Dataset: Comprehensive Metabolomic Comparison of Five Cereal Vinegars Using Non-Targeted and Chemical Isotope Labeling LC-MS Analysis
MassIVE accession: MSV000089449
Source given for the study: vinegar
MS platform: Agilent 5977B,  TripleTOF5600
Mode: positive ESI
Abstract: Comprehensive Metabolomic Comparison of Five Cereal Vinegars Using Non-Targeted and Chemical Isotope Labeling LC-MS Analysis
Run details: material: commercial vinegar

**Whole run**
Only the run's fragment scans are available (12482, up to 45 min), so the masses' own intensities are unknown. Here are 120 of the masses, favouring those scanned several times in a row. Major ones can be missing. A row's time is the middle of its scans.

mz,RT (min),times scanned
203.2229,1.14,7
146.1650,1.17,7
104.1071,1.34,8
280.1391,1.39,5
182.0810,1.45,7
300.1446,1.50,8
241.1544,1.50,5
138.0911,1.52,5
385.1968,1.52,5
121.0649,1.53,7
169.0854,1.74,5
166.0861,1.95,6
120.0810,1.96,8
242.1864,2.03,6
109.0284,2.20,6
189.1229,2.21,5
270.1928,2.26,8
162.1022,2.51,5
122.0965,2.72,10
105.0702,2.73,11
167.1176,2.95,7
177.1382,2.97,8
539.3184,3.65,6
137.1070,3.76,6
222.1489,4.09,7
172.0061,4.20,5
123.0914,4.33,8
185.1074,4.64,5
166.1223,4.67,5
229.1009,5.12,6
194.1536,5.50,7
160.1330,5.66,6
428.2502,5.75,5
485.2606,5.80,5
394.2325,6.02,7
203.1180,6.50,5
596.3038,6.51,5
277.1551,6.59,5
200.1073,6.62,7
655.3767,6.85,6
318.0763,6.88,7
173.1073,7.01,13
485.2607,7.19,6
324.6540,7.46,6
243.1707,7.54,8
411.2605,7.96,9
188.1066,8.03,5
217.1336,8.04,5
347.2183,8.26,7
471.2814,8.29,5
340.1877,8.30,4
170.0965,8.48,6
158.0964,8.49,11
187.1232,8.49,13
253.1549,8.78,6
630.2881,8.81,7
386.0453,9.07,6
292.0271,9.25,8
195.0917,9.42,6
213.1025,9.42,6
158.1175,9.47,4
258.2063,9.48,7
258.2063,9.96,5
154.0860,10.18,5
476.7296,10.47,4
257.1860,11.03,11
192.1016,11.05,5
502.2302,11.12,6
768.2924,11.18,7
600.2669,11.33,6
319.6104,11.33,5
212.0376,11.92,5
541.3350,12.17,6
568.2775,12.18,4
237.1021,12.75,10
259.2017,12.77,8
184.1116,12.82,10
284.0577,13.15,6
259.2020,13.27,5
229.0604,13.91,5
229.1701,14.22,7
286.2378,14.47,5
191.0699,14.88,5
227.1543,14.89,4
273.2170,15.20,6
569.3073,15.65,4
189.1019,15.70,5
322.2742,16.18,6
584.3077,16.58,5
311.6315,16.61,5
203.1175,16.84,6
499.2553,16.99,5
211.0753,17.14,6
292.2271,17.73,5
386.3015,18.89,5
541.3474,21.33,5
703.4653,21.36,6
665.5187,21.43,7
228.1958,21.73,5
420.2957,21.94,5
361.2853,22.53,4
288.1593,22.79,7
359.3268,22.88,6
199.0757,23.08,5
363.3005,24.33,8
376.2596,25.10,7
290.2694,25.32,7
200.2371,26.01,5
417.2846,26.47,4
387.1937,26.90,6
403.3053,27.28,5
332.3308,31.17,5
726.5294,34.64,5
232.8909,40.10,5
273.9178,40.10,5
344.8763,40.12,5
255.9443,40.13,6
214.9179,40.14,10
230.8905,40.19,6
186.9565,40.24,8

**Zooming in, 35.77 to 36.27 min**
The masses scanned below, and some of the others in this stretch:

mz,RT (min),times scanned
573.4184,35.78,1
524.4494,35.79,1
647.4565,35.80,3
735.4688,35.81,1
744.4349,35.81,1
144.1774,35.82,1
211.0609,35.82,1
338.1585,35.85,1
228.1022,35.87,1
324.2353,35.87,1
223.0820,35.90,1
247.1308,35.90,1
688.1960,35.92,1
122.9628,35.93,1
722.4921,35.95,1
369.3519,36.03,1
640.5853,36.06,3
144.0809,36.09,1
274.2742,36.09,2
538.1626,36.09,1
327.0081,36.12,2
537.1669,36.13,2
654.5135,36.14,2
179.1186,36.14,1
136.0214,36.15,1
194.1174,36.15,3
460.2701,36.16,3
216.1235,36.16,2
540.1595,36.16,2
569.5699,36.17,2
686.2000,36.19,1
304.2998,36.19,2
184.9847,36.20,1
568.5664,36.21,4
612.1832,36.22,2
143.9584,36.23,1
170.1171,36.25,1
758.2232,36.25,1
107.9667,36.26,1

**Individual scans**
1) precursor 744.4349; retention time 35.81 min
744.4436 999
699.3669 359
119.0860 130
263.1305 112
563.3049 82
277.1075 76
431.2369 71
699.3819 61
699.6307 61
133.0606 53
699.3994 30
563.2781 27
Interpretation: Neutral losses: C2H7N to 699.3819. Fragments with one fitting formula: 119.0860 C9H11+.

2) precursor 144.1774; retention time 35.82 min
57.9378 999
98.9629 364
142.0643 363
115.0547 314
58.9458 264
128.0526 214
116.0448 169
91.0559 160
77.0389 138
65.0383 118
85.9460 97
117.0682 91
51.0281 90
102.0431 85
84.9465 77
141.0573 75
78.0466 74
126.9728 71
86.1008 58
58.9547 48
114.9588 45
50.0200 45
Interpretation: Not annotated.

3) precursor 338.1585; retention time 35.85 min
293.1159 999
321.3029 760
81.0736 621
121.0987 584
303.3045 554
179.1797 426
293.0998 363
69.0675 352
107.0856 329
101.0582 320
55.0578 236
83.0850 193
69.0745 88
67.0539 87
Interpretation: Fragments with one fitting formula: 107.0856 C8H11+, 83.0850 C6H11+, 67.0539 C5H7+.

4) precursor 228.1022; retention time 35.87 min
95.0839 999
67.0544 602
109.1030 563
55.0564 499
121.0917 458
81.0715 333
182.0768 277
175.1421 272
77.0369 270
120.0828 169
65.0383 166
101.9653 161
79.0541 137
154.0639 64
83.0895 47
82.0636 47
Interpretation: Fragments with one fitting formula: 79.0541 C6H7+, 67.0544 C5H7+, 65.0383 C5H5+.

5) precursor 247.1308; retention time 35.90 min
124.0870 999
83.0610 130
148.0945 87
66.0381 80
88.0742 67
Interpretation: Tentative formulas, best first: C11H15N6O+, score 0.19. Fragments with one fitting formula: 83.0610 C4H7N2+.

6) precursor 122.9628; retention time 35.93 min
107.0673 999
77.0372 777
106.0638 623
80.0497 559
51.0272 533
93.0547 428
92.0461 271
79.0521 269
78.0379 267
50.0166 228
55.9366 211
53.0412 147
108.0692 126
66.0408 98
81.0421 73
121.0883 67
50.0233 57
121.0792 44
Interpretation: No confident match or formula.

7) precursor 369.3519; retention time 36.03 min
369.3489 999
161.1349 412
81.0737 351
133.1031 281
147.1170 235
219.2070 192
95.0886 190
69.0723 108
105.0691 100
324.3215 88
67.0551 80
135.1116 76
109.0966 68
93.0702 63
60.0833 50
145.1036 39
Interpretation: Composition C27H45+; not identified further.

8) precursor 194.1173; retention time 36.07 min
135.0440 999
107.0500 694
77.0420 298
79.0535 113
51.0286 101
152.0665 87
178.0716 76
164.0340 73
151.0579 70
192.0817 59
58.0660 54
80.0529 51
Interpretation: Composition C11H16NO2+; not identified further. A better scan would help confirm this.
Assigned peaks:
58.0660: C3H8N+
79.0535: C6H7+
107.0500: C7H7O+ (C4H9NO lost)
135.0440: C8H7O2+ (C3H9N lost)
Candidates for C11H16NO2 [M]+, with the chance of each:
(4-carboxyphenyl)methyl-trimethylazanium, C[N+](C)(C)Cc1ccc(C(=O)O)cc1, p=22%
C[N+](C)(C)CC(=O)c1ccc(O)cc1 (in silico), p=4%
not listed, p=74%

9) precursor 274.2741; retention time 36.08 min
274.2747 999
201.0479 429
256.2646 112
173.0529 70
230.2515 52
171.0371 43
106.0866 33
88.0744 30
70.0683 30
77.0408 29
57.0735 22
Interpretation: Composition C16H36NO2+; not identified further.

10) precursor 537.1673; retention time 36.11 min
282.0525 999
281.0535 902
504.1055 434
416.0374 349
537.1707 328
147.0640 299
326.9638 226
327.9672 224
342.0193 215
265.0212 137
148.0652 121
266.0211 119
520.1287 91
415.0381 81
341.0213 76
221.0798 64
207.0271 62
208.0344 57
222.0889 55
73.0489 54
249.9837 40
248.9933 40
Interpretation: Reads as siloxane background ion. A better scan would help confirm this.

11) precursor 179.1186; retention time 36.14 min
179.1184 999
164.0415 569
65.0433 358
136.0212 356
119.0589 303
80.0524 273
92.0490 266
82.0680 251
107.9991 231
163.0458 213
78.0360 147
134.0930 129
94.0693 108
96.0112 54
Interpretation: Best ion formula, uncertain: C10H15N2O+. Some main peaks are unassigned, so the spectrum may be mixed.

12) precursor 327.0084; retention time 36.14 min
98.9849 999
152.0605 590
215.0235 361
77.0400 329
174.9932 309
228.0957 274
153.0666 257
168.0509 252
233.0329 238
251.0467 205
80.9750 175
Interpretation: C9H19Cl3O4P+; most likely C9H18Cl3O4P as [M+H]+. No structure assigned.

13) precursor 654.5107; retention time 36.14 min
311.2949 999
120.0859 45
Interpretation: Best ion formula, uncertain: C34H72NO10+. A better scan would help confirm this.
Assigned peaks:
311.2949: C20H39O2+
Candidates for C34H68O10 [M+NH4]+, with the chance of each:
CCCCCCCCCCCCCCCCCC(=O)OCCOCCOCCOCCOCCOCCOCCOCCO, p=23%
not listed, p=77%

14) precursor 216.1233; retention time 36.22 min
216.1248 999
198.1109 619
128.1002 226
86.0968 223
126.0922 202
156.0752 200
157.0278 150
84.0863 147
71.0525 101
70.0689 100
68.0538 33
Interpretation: Best ion formula, uncertain: C10H18NO4+.

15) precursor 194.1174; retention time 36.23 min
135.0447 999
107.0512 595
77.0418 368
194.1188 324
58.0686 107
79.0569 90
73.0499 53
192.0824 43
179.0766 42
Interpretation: Composition C11H16NO2+; not identified further. A better scan would help confirm this.

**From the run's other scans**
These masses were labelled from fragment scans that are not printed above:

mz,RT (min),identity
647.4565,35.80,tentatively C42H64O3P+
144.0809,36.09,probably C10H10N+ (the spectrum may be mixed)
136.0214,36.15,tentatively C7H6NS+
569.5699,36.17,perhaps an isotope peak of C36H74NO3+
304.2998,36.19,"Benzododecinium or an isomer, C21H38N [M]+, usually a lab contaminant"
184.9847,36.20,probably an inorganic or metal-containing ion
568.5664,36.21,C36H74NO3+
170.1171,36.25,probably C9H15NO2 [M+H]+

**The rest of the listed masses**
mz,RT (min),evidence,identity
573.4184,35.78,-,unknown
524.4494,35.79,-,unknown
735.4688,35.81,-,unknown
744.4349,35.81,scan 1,unknown
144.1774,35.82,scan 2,unknown
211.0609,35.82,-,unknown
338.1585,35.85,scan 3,unknown
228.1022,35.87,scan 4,unknown
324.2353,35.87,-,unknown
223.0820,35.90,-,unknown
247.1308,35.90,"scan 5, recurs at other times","unknown (perhaps background, or a peak's tail)"
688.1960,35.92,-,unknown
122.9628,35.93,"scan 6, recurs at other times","unknown (perhaps background, or a peak's tail)"
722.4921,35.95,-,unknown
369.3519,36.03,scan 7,probably C27H45+
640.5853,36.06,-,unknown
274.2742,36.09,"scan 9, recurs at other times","probably C16H36NO2+ (perhaps background, or a peak's tail)"
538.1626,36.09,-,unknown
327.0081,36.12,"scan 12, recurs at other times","probably C9H18Cl3O4P [M+H]+ (perhaps background, or a peak's tail)"
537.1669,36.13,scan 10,probably a siloxane background ion
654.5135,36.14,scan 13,tentatively C34H72NO10+
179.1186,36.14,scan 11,tentatively C10H15N2O+ (the spectrum may be mixed)
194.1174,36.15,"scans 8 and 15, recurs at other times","probably C11H16NO2+ (perhaps background, or a peak's tail)"
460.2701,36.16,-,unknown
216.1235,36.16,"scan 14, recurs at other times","tentatively C10H18NO4+ (perhaps background, or a peak's tail)"
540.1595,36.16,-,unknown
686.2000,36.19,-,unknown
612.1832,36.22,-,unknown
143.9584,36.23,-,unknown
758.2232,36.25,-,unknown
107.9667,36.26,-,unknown